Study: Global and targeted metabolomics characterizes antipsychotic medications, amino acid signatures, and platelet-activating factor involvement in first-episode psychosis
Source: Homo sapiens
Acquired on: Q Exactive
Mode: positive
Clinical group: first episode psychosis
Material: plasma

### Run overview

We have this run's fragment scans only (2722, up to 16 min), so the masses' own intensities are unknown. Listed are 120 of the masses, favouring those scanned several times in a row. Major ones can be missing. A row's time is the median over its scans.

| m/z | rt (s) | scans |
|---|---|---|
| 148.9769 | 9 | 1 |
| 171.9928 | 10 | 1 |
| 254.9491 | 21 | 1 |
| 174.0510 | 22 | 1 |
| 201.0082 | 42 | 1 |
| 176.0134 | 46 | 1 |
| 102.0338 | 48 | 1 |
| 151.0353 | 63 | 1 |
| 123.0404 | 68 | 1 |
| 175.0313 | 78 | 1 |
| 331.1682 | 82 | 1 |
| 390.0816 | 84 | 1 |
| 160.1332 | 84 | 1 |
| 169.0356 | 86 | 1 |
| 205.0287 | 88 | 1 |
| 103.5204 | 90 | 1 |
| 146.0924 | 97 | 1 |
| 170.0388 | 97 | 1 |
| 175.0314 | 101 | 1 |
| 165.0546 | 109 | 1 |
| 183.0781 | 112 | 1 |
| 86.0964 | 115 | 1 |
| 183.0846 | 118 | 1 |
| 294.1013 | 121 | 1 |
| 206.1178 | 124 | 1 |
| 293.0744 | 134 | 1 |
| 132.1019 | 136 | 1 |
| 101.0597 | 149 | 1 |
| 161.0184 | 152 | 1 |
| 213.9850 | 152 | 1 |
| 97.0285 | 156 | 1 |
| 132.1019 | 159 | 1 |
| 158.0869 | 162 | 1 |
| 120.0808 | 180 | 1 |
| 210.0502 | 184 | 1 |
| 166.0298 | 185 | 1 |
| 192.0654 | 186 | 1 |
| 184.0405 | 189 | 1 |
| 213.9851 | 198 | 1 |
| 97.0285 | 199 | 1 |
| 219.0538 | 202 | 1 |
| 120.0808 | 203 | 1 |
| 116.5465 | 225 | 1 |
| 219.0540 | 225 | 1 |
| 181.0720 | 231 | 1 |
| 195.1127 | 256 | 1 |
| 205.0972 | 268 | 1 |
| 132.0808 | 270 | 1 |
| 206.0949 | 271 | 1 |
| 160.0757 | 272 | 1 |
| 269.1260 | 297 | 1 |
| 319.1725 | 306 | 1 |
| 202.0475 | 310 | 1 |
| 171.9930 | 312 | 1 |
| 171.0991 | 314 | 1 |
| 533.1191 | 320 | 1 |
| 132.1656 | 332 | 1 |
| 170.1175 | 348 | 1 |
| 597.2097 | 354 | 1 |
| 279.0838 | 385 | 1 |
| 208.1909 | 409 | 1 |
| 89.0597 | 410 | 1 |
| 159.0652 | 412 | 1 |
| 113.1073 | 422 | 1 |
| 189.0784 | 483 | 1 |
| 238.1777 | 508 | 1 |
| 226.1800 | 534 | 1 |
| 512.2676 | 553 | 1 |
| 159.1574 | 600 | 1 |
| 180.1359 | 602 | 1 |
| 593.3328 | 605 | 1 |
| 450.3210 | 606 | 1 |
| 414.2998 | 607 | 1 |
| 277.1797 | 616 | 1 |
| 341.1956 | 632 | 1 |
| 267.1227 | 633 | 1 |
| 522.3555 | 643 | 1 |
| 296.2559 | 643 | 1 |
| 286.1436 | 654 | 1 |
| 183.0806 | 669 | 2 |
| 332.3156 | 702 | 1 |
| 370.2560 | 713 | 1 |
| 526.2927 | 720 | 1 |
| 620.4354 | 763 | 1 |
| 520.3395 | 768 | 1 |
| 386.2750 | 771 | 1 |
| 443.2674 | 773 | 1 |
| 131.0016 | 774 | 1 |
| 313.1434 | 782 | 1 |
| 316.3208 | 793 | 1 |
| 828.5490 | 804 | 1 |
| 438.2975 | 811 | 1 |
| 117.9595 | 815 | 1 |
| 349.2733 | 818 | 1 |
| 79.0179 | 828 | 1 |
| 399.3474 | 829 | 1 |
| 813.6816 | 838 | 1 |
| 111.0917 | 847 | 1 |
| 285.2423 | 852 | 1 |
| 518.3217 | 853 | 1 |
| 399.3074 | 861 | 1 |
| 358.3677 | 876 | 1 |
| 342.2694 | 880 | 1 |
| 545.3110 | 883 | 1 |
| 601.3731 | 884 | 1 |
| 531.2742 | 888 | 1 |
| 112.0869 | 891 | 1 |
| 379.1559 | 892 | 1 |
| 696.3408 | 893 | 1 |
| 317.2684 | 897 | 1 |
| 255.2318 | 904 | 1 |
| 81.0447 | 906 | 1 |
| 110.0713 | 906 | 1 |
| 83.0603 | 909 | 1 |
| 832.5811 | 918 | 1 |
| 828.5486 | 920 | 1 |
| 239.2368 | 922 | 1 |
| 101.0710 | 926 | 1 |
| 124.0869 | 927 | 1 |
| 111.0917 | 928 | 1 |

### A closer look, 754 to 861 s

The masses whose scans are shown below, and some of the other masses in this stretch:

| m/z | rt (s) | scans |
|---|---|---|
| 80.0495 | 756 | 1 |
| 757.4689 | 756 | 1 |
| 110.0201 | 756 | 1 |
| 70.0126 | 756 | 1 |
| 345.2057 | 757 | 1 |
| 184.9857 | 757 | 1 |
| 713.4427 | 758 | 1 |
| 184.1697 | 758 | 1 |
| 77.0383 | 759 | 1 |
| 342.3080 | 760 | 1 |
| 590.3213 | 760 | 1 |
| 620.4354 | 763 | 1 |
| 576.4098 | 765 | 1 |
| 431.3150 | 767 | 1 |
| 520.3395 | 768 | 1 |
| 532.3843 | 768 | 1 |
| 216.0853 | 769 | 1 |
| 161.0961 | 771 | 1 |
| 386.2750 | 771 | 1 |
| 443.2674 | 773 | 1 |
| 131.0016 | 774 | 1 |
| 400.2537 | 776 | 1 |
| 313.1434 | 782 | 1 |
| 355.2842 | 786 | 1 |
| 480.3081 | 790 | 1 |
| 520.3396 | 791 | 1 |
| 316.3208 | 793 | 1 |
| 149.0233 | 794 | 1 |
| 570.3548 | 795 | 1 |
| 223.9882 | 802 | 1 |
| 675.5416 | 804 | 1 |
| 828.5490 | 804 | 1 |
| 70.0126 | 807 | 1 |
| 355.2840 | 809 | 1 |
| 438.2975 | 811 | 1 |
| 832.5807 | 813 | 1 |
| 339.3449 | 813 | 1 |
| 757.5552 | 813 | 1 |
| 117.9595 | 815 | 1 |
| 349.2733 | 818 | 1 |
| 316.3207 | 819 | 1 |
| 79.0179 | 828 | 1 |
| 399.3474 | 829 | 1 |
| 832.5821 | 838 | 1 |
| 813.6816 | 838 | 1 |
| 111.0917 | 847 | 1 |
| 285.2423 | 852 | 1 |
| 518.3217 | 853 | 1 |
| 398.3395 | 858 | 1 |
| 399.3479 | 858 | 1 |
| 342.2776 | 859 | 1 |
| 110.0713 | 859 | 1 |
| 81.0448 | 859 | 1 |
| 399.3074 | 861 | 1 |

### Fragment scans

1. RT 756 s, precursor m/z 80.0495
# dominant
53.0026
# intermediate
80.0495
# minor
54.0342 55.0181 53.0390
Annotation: Ion formula probably C5H6N+. The call may need more than this one scan. Some main peaks are unassigned, so the spectrum may be mixed.

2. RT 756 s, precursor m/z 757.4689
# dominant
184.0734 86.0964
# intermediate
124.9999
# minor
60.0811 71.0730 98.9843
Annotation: Low-mass fragments fit 86.0964 C5H12N+, 60.0811 C3H10N+.

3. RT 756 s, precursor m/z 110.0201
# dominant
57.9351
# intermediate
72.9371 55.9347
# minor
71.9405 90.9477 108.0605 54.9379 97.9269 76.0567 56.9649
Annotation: Likely inorganic or metal-containing ion.

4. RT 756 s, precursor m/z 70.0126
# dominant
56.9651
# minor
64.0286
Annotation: Likely inorganic or metal-containing ion. This scan alone may not settle the call.

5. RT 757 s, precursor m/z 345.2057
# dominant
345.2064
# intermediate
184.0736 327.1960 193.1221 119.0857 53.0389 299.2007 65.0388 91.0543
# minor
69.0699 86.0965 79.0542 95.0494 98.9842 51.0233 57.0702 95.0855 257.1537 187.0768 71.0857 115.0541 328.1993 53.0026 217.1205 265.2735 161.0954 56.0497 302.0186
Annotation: Neutral losses: H2O to 327.1960, CH2O2 to 299.2007. Low-mass fragments fit 119.0857 C9H11+, 115.0541 C9H7+, 95.0855 C7H11+, 95.0494 C6H7O+, 91.0543 C7H7+, 86.0965 C5H12N+, 79.0542 C6H7+, 71.0857 C5H11+, 69.0699 C5H9+, 65.0388 C5H5+, 57.0702 C4H9+, 56.0497 C3H6N+, 53.0389 C4H5+, 51.0233 C4H3+.

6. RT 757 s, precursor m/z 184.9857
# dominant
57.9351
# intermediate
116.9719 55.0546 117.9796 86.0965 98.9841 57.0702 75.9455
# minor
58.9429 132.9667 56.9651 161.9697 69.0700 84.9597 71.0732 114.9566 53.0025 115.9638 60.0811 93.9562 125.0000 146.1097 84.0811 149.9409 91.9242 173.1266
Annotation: Likely inorganic or metal-containing ion.

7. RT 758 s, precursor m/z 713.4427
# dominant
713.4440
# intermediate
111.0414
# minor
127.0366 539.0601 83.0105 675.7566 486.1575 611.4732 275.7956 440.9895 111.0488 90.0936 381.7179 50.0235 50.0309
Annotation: Ion formula probably C36H66NaO12+. This ion alone may not settle the call.

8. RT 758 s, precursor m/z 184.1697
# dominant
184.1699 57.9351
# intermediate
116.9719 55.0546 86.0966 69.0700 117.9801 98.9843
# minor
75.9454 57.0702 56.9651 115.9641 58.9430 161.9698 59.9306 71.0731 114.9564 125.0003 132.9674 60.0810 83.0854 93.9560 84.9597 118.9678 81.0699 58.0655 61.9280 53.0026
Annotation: Ion formula probably C11H22NO+. Some main peaks are unassigned, so the spectrum may be mixed.

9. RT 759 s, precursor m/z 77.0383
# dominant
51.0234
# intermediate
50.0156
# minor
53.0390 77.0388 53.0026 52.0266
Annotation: Ion formula probably C6H5+.
Peak formulas, by exact mass:
- 77.0388 = C6H5+ precursor
- 51.0234 = C4H3+
- 50.0156 = C4H2+•
Chance of each structure for C6H6O [M+H-H2O]+:
- Phenol, Oc1ccccc1, p=0.39
- other, p=0.61

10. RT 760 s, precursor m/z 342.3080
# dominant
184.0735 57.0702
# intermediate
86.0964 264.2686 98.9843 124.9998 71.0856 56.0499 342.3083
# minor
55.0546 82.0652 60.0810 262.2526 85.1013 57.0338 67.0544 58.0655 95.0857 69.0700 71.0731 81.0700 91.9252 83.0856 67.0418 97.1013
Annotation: Low-mass fragments fit 95.0857 C7H11+, 86.0964 C5H12N+, 85.1013 C6H13+, 82.0652 C5H8N+, 81.0700 C6H9+, 71.0856 C5H11+, 69.0700 C5H9+, 67.0544 C5H7+, 60.0810 C3H10N+, 58.0655 C3H8N+, 57.0702 C4H9+, 57.0338 C3H5O+, 56.0499 C3H6N+, 55.0546 C4H7+.

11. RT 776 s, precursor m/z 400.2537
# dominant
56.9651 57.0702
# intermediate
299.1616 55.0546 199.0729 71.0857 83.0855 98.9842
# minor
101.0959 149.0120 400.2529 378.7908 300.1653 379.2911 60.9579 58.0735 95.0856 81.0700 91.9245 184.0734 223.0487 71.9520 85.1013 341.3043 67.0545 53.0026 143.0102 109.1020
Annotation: Ion formula probably C18H40O7P+. The selected precursor is its M+1 isotope peak.

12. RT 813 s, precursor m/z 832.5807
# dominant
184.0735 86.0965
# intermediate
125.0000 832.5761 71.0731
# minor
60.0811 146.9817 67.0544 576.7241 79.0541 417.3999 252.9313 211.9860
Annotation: Ion formula C46H84NNaO8P+; adduct and structure open. Class: Glycerophospholipids. This ion alone may not settle the call.
Peak formulas, by exact mass:
- 832.5761 = C46H84NNaO8P+ precursor
- 146.9817 = C2H5NaO4P+
- 86.0965 = C5H12N+
- 67.0544 = C5H7+
- 60.0811 = C3H10N+

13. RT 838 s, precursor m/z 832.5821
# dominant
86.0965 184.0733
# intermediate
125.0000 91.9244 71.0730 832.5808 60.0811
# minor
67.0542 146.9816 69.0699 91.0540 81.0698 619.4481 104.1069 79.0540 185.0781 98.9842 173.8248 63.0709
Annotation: Ion formula C46H84NNaO8P+; adduct and structure open. Class: Glycerophospholipids. This ion alone may not settle the call.
Peak formulas, by exact mass:
- 832.5808 = C46H84NNaO8P+ precursor
- 146.9816 = C2H5NaO4P+
- 91.0540 = C7H7+
- 86.0965 = C5H12N+
- 81.0698 = C6H9+
- 69.0699 = C5H9+
- 67.0542 = C5H7+
- 60.0811 = C3H10N+

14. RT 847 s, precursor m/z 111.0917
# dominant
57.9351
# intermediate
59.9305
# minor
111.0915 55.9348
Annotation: Ion formula probably C6H11N2+. Some main peaks are unassigned, so the spectrum may be mixed.

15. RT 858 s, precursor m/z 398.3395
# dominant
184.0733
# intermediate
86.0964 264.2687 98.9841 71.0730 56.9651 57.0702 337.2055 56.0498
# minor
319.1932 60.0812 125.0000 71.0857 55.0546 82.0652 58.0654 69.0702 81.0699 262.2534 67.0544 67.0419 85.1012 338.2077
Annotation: Low-mass fragments fit 86.0964 C5H12N+, 82.0652 C5H8N+, 71.0857 C5H11+, 69.0702 C5H9+, 60.0812 C3H10N+, 58.0654 C3H8N+, 57.0702 C4H9+, 56.0498 C3H6N+, 55.0546 C4H7+.

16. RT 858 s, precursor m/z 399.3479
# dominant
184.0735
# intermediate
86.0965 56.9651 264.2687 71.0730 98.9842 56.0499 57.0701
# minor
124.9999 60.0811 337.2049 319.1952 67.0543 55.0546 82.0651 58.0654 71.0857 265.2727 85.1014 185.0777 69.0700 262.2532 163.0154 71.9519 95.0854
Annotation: Low-mass fragments fit 86.0965 C5H12N+, 85.1014 C6H13+, 82.0651 C5H8N+, 71.0857 C5H11+, 67.0543 C5H7+, 60.0811 C3H10N+, 58.0654 C3H8N+, 57.0701 C4H9+, 56.0499 C3H6N+, 55.0546 C4H7+.

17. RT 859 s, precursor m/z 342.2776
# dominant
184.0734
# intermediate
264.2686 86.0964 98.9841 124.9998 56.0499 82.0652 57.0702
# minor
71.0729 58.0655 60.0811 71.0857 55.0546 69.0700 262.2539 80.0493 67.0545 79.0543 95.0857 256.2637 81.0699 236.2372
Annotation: Low-mass fragments fit 95.0857 C7H11+, 86.0964 C5H12N+, 82.0652 C5H8N+, 81.0699 C6H9+, 80.0493 C5H6N+, 79.0543 C6H7+, 71.0857 C5H11+, 69.0700 C5H9+, 67.0545 C5H7+, 60.0811 C3H10N+, 58.0655 C3H8N+, 57.0702 C4H9+, 56.0499 C3H6N+, 55.0546 C4H7+.

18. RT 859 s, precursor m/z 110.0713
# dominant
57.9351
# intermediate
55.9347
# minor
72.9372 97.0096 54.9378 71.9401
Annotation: Likely inorganic or metal-containing ion.

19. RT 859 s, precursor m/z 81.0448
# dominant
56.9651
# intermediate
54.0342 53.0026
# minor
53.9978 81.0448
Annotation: Ion formula probably C4H5N2+. Some main peaks are unassigned, so the spectrum may be mixed.

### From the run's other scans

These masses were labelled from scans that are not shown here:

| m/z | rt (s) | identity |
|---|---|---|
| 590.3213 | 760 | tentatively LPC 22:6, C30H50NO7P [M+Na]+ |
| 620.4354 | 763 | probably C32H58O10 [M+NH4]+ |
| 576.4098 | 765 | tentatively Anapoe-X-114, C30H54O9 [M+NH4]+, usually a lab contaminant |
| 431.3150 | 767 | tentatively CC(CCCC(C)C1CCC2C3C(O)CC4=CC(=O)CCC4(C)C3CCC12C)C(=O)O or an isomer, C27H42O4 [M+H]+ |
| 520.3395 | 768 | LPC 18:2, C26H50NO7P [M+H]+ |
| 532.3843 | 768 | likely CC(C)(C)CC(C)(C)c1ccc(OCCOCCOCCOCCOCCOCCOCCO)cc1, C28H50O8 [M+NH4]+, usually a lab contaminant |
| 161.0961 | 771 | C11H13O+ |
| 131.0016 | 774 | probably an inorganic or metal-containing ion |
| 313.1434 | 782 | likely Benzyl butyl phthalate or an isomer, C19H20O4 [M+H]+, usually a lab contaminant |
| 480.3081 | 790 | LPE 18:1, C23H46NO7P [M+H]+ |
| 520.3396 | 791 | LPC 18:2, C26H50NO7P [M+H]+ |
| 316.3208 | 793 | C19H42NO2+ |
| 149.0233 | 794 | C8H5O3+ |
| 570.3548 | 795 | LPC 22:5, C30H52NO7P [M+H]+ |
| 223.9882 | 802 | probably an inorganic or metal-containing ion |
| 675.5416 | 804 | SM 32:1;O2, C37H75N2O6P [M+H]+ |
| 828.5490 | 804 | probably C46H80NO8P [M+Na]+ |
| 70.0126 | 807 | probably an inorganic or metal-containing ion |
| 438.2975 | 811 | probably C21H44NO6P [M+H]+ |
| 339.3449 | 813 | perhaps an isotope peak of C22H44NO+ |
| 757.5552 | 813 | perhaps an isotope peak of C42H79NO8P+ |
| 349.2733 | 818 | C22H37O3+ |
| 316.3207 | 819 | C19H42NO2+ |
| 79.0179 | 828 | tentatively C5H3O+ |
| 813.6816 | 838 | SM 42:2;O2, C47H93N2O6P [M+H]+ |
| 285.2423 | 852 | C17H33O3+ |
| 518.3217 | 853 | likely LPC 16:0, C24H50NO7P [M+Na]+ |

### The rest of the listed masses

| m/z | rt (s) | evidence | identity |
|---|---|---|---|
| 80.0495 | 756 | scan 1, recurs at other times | tentatively C5H6N+ (the spectrum may be mixed) (perhaps background, or a peak's tail) |
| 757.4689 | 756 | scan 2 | unknown |
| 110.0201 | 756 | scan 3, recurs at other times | probably an inorganic or metal-containing ion (perhaps background, or a peak's tail) |
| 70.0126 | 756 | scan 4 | probably an inorganic or metal-containing ion |
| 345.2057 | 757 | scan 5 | unknown |
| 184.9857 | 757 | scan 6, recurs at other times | probably an inorganic or metal-containing ion (perhaps background, or a peak's tail) |
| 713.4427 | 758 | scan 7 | tentatively C36H66NaO12+ |
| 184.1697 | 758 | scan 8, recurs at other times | tentatively C11H22NO+ (the spectrum may be mixed) (perhaps background, or a peak's tail) |
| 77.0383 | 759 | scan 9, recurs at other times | tentatively C6H5+ (perhaps background, or a peak's tail) |
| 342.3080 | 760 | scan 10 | unknown |
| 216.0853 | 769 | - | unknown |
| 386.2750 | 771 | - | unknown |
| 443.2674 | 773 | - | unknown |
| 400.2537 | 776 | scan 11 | perhaps an isotope peak of C18H40O7P+ |
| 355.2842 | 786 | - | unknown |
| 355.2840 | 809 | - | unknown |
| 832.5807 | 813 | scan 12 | probably C46H84NNaO8P+ |
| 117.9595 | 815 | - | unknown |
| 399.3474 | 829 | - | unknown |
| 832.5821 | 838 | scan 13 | probably C46H84NNaO8P+ |
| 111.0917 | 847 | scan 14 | tentatively C6H11N2+ (the spectrum may be mixed) |
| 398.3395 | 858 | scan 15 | unknown |
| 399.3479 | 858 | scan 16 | unknown |
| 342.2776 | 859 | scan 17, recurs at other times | unknown (perhaps background, or a peak's tail) |
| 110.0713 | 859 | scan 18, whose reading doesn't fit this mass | unknown |
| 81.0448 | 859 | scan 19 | tentatively C4H5N2+ (the spectrum may be mixed) |
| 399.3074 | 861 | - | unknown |